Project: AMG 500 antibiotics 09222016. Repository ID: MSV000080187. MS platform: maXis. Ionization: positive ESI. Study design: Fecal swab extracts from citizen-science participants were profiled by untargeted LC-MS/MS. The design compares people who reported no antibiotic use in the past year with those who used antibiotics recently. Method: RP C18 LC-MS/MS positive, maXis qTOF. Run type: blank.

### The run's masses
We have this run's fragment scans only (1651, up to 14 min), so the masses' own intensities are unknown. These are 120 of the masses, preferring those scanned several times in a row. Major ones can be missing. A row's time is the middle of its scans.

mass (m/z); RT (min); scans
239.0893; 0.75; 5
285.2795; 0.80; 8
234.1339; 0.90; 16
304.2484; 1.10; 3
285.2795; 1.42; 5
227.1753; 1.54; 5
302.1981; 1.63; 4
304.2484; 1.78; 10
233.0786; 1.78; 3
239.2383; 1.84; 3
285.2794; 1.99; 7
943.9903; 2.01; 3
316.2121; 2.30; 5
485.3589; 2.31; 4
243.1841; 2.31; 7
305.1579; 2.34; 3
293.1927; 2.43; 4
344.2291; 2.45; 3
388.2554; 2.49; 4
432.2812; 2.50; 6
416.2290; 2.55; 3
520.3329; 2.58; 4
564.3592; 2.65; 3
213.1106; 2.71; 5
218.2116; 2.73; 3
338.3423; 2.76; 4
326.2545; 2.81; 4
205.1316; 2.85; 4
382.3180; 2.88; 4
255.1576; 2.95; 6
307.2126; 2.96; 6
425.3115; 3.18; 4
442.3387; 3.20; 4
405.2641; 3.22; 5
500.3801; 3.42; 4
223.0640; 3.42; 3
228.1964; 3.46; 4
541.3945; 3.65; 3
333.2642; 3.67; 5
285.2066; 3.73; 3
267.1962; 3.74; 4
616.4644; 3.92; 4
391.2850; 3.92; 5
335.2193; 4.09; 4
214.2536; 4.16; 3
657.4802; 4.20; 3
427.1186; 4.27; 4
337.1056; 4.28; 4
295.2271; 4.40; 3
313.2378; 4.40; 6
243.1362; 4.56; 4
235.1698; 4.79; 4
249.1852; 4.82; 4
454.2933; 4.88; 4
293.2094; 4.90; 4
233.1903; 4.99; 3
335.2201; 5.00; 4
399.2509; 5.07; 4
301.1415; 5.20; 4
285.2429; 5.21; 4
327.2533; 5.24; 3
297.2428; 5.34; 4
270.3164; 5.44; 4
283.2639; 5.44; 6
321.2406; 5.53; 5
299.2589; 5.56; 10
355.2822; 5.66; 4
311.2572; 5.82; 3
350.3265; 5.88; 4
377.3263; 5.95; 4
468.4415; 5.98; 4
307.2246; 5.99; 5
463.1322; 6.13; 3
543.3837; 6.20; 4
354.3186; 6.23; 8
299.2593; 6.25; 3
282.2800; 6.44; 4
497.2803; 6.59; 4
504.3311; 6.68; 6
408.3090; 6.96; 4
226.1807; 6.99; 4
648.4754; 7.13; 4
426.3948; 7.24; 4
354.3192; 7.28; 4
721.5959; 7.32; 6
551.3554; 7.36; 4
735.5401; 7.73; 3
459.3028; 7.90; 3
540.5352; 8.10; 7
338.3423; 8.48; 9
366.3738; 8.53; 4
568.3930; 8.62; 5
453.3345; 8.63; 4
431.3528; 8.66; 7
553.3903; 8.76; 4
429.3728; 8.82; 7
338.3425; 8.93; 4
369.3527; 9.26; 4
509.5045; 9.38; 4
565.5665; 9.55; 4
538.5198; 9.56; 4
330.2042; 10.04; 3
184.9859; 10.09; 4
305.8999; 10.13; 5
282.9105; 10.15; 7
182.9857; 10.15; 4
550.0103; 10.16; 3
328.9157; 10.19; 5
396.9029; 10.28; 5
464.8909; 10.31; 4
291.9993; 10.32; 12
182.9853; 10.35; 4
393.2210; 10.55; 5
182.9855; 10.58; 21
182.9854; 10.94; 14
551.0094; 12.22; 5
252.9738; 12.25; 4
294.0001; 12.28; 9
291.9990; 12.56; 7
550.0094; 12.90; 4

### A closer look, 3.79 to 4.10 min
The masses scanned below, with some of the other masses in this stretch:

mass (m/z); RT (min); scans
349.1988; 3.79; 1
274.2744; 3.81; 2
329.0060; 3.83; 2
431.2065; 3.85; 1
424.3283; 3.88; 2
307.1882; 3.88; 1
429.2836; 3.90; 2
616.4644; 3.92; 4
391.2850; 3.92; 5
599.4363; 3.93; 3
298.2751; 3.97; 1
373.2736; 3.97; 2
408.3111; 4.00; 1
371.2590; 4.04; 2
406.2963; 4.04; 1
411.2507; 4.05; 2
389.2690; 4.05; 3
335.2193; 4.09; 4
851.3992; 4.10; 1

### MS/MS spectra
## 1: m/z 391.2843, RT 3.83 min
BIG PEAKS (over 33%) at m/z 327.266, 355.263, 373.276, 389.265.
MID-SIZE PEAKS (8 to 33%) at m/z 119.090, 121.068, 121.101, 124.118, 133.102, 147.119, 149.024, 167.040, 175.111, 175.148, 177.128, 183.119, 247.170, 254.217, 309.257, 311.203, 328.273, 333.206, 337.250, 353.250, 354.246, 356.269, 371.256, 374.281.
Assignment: Likely formula C24H38O4 ([M+H]+, ion C24H39O4+).

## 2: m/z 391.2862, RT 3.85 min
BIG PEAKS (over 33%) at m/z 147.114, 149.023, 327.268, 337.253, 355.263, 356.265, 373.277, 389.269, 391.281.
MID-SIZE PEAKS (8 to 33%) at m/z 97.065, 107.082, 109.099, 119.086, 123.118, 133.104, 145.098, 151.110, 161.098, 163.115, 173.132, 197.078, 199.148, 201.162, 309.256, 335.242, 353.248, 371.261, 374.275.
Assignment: Best ion formula, uncertain: C24H39O4+. A better scan would help confirm this.

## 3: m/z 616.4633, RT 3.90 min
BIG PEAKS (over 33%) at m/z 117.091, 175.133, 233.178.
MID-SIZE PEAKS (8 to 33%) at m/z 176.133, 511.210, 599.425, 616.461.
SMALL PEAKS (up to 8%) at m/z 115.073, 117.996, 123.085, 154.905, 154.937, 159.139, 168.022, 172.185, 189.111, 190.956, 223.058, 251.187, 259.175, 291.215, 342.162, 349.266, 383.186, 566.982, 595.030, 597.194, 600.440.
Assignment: Best ion formula, uncertain: C30H66NO11+. Estimated probability 0.63.
Assigned peaks:
- 117.091 C6H13O2+
- 159.139 C9H19O2+
- 175.133 C9H19O3+
- 189.111 C9H17O4+
- 233.178 C15H23NO+•
- 251.187 C12H27O5+
- 616.461 C30H66NO11+ precursor

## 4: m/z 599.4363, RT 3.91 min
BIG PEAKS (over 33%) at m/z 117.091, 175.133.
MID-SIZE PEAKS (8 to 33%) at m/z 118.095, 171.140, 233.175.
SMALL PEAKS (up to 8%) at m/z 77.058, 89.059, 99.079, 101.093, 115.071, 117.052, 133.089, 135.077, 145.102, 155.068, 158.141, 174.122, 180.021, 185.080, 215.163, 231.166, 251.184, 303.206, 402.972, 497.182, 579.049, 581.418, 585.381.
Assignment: [M+H]+ of C30H62O11: PPG (10), CC(O)COC(C)COC(C)COC(C)COC(C)COC(C)COC(C)COC(C)COC(C)COC(C)CO, or an isomer much like it. Estimated probability 0.91.
Assigned peaks:
- 89.059 C4H9O2+
- 117.091 C6H13O2+
- 175.133 C9H19O3+
- 233.175 C12H25O4+
- 251.184 C12H27O5+
Structure candidates for C30H62O11 [M+H]+, most likely first:
- PPG (10), CC(O)COC(C)COC(C)COC(C)COC(C)COC(C)COC(C)COC(C)COC(C)COC(C)CO 0.48
- CC(O)COC(C)COC(C)COC(C)COC(C)COCC(C)OCC(C)OCC(C)OCC(C)OCC(C)O 0.09
- something else 0.43

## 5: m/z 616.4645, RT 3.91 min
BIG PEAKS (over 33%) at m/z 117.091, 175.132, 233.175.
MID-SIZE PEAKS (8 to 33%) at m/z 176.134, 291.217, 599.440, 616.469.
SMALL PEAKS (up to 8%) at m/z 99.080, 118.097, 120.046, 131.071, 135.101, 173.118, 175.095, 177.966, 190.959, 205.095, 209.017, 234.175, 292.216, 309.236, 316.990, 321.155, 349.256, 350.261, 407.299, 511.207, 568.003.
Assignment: Appears at about the same time as scan 4, and the two masses fit one molecule, C30H62O11, as [M+H]+ there and [M+NH4]+ here. [M+NH4]+ of C30H62O11; probably PPG (10), CC(O)COC(C)COC(C)COC(C)COC(C)COC(C)COC(C)COC(C)COC(C)COC(C)CO or a near isomer. Estimated probability 0.87.
Assigned peaks:
- 99.080 C6H11O+
- 117.091 C6H13O2+
- 131.071 C6H11O3+
- 135.101 C6H15O3+
- 173.118 C9H17O3+
- 175.132 C9H19O3+
- 233.175 C12H25O4+
- 291.217 C15H31O5+
- 599.440 C30H63O11+
- 616.469 C30H66NO11+ precursor
Structure candidates for C30H62O11 [M+NH4]+, most likely first:
- PPG (10), CC(O)COC(C)COC(C)COC(C)COC(C)COC(C)COC(C)COC(C)COC(C)COC(C)CO 0.44
- CC(O)COC(C)COC(C)COC(C)COC(C)COCC(C)OCC(C)OCC(C)OCC(C)OCC(C)O 0.10
- something else 0.46

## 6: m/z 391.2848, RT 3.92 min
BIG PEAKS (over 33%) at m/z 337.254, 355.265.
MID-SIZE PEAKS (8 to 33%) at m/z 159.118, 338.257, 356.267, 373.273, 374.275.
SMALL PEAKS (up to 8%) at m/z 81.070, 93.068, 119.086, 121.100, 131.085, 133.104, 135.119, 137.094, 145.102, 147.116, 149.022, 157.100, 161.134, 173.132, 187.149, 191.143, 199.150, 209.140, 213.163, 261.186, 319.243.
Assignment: The ion is C24H39O4+. Estimated probability 1.00. Likely class: Steroids and steroid derivatives.
Assigned peaks:
- 81.070 C6H9+
- 119.086 C9H11+
- 131.085 C10H11+
- 145.102 C11H13+
- 147.116 C11H15+
- 191.143 C13H19O+
- 213.163 C16H21+
- 337.254 C24H33O+
- 355.265 C24H35O2+
- 373.273 C24H37O3+

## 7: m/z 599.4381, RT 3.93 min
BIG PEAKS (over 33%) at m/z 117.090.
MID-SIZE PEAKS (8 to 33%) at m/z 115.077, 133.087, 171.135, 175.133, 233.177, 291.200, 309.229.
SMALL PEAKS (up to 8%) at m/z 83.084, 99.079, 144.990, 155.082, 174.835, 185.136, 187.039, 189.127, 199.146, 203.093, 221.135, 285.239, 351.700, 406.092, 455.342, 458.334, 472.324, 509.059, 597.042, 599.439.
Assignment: [M+H]+ of C30H62O11; best candidate, uncertain: PPG (10), CC(O)COC(C)COC(C)COC(C)COC(C)COC(C)COC(C)COC(C)COC(C)COC(C)CO. Estimated probability 0.52. Likely class: Organooxygen compounds.
Assigned peaks:
- 117.090 C6H13O2+
- 133.087 C6H13O3+
- 175.133 C9H19O3+
- 187.039 C11H7O3+
- 189.127 C13H17O+
- 309.229 C15H33O6+
- 599.439 C30H63O11+ precursor
Structure candidates for C30H62O11 [M+H]+, most likely first:
- PPG (10), CC(O)COC(C)COC(C)COC(C)COC(C)COC(C)COC(C)COC(C)COC(C)COC(C)CO 0.52
- CC(O)COC(C)COC(C)COC(C)COC(C)COCC(C)OCC(C)OCC(C)OCC(C)OCC(C)O 0.19
- something else 0.29

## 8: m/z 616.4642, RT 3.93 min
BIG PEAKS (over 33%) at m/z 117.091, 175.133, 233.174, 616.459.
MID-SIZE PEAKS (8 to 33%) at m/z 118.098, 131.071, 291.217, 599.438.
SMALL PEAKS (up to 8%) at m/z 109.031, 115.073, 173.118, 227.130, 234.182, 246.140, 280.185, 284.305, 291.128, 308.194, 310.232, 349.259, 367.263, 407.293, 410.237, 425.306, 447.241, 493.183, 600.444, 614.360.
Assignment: Appears at about the same time as scan 4, and together they fit one molecule, C30H62O11, as [M+H]+ there and [M+NH4]+ here. Tentatively PPG (10), CC(O)COC(C)COC(C)COC(C)COC(C)COC(C)COC(C)COC(C)COC(C)COC(C)CO or a related isomer (C30H62O11, [M+NH4]+). Estimated probability 0.58.
Assigned peaks:
- 117.091 C6H13O2+
- 131.071 C6H11O3+
- 173.118 C9H17O3+
- 175.133 C9H19O3+
- 233.174 C12H25O4+
- 291.217 C15H31O5+
- 599.438 C30H63O11+
- 616.459 C30H66NO11+ precursor
Structure candidates for C30H62O11 [M+NH4]+, most likely first:
- PPG (10), CC(O)COC(C)COC(C)COC(C)COC(C)COC(C)COC(C)COC(C)COC(C)COC(C)CO 0.31
- something else 0.69

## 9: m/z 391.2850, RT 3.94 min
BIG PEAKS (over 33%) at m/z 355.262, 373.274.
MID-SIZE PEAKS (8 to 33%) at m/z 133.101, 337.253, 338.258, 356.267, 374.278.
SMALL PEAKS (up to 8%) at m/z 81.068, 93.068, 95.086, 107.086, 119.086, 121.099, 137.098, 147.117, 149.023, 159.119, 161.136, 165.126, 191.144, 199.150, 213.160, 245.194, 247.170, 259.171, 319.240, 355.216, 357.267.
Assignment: [M+H-H2O]+ of C24H40O5; probably cholic acid, CC(CCC(=O)O)C1CCC2C3C(O)CC4CC(O)CCC4(C)C3CC(O)C12C or a near isomer. Estimated probability 0.73.
Assigned peaks:
- 95.086 C7H11+
- 119.086 C9H11+
- 133.101 C10H13+
- 147.117 C11H15+
- 149.023 C8H5O3+
- 337.253 C24H33O+
- 355.262 C24H35O2+
- 373.274 C24H37O3+

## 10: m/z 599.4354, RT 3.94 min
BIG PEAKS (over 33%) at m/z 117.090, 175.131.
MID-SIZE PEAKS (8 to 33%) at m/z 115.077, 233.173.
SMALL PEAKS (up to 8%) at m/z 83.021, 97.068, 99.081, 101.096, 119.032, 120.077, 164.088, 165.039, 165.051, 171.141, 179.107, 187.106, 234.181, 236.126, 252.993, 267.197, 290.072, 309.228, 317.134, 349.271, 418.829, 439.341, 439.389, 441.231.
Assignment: [M+H]+ of C30H62O11; best candidate, uncertain: PPG (10), CC(O)COC(C)COC(C)COC(C)COC(C)COC(C)COC(C)COC(C)COC(C)COC(C)CO. Estimated probability 0.60.
Assigned peaks:
- 99.081 C6H11O+
- 101.096 C6H13O+
- 117.090 C6H13O2+
- 309.228 C15H33O6+
Structure candidates for C30H62O11 [M+H]+, most likely first:
- PPG (10), CC(O)COC(C)COC(C)COC(C)COC(C)COC(C)COC(C)COC(C)COC(C)COC(C)CO 0.60
- CC(O)COC(C)COC(C)COC(C)COC(C)COCC(C)OCC(C)OCC(C)OCC(C)OCC(C)O 0.18
- something else 0.22

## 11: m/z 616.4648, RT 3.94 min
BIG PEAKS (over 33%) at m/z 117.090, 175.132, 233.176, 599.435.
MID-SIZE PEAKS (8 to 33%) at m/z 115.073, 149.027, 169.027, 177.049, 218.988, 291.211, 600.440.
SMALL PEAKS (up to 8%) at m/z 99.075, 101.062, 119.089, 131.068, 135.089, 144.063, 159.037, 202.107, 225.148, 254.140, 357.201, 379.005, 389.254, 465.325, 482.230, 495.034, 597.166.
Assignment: Appears at about the same time as scan 4, and together they fit one molecule, C30H62O11, as [M+H]+ there and [M+NH4]+ here. So this ion is probably C30H66NO11+.
Assigned peaks:
- 117.090 C6H13O2+
- 175.132 C9H19O3+
- 202.107 C9H16NO4+
- 225.148 C13H21O3+
- 233.176 C12H25O4+
- 254.140 C13H20NO4+
- 291.211 C22H27+
- 599.435 C30H63O11+

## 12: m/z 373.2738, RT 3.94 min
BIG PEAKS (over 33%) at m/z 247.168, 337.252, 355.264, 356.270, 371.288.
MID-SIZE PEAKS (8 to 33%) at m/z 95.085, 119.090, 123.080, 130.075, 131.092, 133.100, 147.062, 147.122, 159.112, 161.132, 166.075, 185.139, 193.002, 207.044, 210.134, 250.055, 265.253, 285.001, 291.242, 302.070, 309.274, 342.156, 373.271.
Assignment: Comes out with scan 9, and the two masses fit one molecule, C24H40O5, as [M+H-H2O]+ there and [M+H-2H2O]+ here. That would make the ion C24H37O3+.

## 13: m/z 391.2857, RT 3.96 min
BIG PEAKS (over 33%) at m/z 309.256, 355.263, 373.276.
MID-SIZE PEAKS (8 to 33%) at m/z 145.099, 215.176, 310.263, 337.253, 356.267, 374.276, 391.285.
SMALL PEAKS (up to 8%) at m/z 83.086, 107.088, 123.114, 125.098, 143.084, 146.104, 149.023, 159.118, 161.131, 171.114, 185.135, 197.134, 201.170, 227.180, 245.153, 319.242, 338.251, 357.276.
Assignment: [M+H]+ of C24H38O4; best candidate, uncertain: 12-Ketolithocholic acid, CC(CCC(=O)O)C1CCC2C3CCC4CC(O)CCC4(C)C3CC(=O)C12C. Estimated probability 0.58. Likely class: Steroids and steroid derivatives.
Assigned peaks:
- 83.086 C6H11+
- 143.084 C11H11+
- 149.023 C8H5O3+
- 159.118 C12H15+
- 227.180 C17H23+
- 245.153 C16H21O2+
- 309.256 C23H33+
- 319.242 C24H31+
- 337.253 C24H33O+
- 355.263 C24H35O2+
- 373.276 C24H37O3+
- 391.285 C24H39O4+ precursor
Structure candidates for C24H38O4 [M+H]+, most likely first:
- 12-Ketolithocholic acid, CC(CCC(=O)O)C1CCC2C3CCC4CC(O)CCC4(C)C3CC(=O)C12C 0.58
- CC(CCC(=O)O)C1CCC2C3CCC4CCCCC4(C)C3C(=O)C(O)C12C 0.07
- 3beta-Hydroxy-11-oxo-5beta-cholan-24-oic Acid, CC(CCC(=O)O)C1CCC2C3CCC4CC(O)CCC4(C)C3C(=O)CC12C 0.04
- 3a,7k-chenodeoxy-cholic-acid, CC(CCC(=O)O)C1CCC2C3C(=O)CC4CC(O)CCC4(C)C3CCC12C 0.04
- 7beta-Hydroxy-12-oxo-5beta-cholan-24-oic Acid, CC(CCC(=O)O)C1CCC2C3C(O)CC4CCCCC4(C)C3CC(=O)C12C 0.04
- something else 0.23

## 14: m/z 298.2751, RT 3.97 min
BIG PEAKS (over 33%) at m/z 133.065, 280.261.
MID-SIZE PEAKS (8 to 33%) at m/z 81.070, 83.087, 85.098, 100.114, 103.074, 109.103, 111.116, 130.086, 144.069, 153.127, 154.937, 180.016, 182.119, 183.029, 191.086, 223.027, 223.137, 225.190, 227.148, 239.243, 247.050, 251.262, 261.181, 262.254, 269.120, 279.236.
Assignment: The ion is C18H36NO2+.

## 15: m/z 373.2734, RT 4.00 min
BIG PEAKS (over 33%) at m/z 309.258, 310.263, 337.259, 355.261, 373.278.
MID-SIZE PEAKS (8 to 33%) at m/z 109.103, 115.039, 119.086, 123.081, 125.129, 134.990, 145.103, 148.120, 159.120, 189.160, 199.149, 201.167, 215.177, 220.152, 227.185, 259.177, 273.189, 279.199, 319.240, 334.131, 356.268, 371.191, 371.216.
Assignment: Elutes with scan 9, and the two masses fit one molecule, C24H40O5, as [M+H-H2O]+ there and [M+H-2H2O]+ here. So this ion is probably C24H37O3+.

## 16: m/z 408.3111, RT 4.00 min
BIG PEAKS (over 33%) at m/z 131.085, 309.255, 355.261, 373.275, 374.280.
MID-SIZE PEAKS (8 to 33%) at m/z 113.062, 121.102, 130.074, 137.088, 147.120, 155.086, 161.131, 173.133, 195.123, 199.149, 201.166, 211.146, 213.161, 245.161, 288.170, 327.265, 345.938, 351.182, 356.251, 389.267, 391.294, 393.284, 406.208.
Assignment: Appears at about the same time as scan 13, and together they fit one molecule, C24H38O4, as [M+H]+ there and [M+NH4]+ here. That would make the ion C24H42NO4+.

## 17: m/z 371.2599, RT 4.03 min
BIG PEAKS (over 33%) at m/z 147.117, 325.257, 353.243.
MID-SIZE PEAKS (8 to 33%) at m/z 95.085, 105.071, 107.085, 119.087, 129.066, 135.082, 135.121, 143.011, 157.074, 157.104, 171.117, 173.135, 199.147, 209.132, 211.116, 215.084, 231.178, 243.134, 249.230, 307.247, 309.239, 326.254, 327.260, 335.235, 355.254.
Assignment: Low-mass fragments fit 171.117 C13H15+, 147.117 C11H15+, 107.085 C8H11+, 95.085 C7H11+.

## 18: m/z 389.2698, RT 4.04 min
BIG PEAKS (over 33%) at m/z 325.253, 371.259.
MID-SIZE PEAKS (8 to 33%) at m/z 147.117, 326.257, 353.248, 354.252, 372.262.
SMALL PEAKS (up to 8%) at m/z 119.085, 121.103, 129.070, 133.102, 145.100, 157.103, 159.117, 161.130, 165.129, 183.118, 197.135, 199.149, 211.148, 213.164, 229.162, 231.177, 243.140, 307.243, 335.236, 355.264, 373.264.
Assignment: The ion is C24H37O4+. Estimated probability 1.00. Likely class: Steroids and steroid derivatives.
Assigned peaks:
- 133.102 C10H13+
- 145.100 C11H13+
- 147.117 C11H15+
- 159.117 C12H15+
- 199.149 C15H19+
- 213.164 C16H21+
- 307.243 C23H31+
- 325.253 C23H33O+
- 335.236 C24H31O+
- 353.248 C24H33O2+
- 371.259 C24H35O3+

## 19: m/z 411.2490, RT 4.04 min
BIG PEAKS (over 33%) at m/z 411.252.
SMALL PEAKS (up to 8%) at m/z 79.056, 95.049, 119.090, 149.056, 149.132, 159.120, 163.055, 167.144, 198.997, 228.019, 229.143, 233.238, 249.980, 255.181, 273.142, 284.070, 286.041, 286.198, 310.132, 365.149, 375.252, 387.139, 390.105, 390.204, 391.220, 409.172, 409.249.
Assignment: Best ion formula, uncertain: C24H36NaO4+. A better scan would help confirm this.

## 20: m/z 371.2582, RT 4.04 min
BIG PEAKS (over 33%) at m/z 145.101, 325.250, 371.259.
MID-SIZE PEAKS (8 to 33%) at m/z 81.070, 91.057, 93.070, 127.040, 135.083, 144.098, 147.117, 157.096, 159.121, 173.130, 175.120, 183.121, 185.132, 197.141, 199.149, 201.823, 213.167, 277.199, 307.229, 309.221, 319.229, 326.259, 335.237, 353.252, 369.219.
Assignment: The ion is C24H35O3+.

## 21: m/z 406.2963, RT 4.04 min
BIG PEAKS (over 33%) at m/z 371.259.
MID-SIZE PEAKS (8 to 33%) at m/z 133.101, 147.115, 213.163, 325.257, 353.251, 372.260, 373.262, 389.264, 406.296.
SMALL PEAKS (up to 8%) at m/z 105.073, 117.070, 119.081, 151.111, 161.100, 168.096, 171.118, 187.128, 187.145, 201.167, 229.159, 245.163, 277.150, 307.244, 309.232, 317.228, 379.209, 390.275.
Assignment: Likely formula C24H36O4 ([M+NH4]+, ion C24H40NO4+). Estimated probability 0.88.
Assigned peaks:
- 117.070 C9H9+
- 133.101 C10H13+
- 151.111 C10H15O+
- 213.163 C16H21+
- 229.159 C16H21O+
- 307.244 C23H31+
- 317.228 C24H29+
- 371.259 C24H35O3+
- 406.296 C24H40NO4+ precursor
Structure candidates for C24H36O4 [M+NH4]+, most likely first:
- 3,12-Diketocholanic acid, CC(CCC(=O)O)C1CCC2C3CCC4CC(=O)CCC4(C)C3CC(=O)C12C 0.32
- 3,7-Diketocholanic acid, CC(CCC(=O)O)C1CCC2C3C(=O)CC4CC(=O)CCC4(C)C3CCC12C 0.08
- 7,12-Dioxo-5beta-cholan-24-oic acid, CC(CCC(=O)O)C1CCC2C3C(=O)CC4CCCCC4(C)C3CC(=O)C12C 0.03
- something else 0.57

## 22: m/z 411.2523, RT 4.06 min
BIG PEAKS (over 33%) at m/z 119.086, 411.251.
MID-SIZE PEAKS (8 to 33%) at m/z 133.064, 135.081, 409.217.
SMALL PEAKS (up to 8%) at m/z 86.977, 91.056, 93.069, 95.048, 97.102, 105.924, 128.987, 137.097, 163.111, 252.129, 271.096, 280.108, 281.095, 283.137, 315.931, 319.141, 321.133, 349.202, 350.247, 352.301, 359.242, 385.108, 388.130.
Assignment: Comes out with scan 21, and together they fit one molecule, C24H36O4, as [M+NH4]+ there and [M+Na]+ here. So this ion is probably C24H36NaO4+.
Assigned peaks:
- 93.069 C7H9+
- 95.048 C6H7O+
- 119.086 C9H11+
- 133.064 C9H9O+
- 135.081 C9H11O+
- 137.097 C9H13O+
- 411.251 C24H36NaO4+ precursor

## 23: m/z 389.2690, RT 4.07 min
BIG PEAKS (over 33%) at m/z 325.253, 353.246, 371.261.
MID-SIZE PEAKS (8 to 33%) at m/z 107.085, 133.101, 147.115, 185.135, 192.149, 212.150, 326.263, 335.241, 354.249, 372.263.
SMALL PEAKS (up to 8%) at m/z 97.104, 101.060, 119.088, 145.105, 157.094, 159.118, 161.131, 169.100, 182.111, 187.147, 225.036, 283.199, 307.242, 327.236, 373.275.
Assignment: Appears at about the same time as scan 21, and together they fit one molecule, C24H36O4, as [M+NH4]+ there and [M+H]+ here. So this ion is probably C24H37O4+.

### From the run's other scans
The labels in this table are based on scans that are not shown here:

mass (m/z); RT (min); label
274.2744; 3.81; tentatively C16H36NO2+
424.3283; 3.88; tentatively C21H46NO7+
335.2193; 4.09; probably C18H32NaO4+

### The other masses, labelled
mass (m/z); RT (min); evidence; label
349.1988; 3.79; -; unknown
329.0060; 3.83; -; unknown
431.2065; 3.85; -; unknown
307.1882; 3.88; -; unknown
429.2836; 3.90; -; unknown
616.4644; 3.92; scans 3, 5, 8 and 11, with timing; probably [M+NH4]+ of the molecule that gives 599.4363 (PPG (10) or an isomer), usually a lab contaminant
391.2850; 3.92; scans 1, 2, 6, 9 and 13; likely cholic acid or an isomer, C24H40O5 [M+H-H2O]+
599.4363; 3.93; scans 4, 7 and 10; PPG (10) or an isomer, C30H62O11 [M+H]+, usually a lab contaminant
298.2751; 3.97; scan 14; probably C18H36NO2+
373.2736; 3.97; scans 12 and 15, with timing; probably [M+H-2H2O]+ of the molecule that gives 391.2850 (likely cholic acid or an isomer)
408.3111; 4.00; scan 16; tentatively C24H42NO4+ (the spectrum may be mixed)
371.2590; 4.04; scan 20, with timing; probably [M+H-H2O]+ of the molecule that gives 406.2963 (C24H36O4)
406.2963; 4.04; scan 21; probably C24H36O4 [M+NH4]+
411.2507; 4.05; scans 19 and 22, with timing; probably [M+Na]+ of the molecule that gives 406.2963 (C24H36O4)
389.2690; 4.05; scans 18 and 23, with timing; probably [M+H]+ of the molecule that gives 406.2963 (C24H36O4)
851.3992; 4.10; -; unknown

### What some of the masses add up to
- At 3.92 min, 2 masses probably come from one molecule, likely cholic acid or an isomer (C24H40O5): 391.2850 [M+H-H2O]+ and 373.2736 [M+H-2H2O]+.
- At 3.93 min, 2 masses probably come from one molecule, PPG (10) or an isomer (C30H62O11), usually a lab contaminant: 599.4363 [M+H]+ and 616.4644 [M+NH4]+.
- At 4.04 min, 4 masses probably come from one molecule, C24H36O4: 406.2963 [M+NH4]+, 389.2690 [M+H]+, 411.2507 [M+Na]+ and 371.2590 [M+H-H2O]+.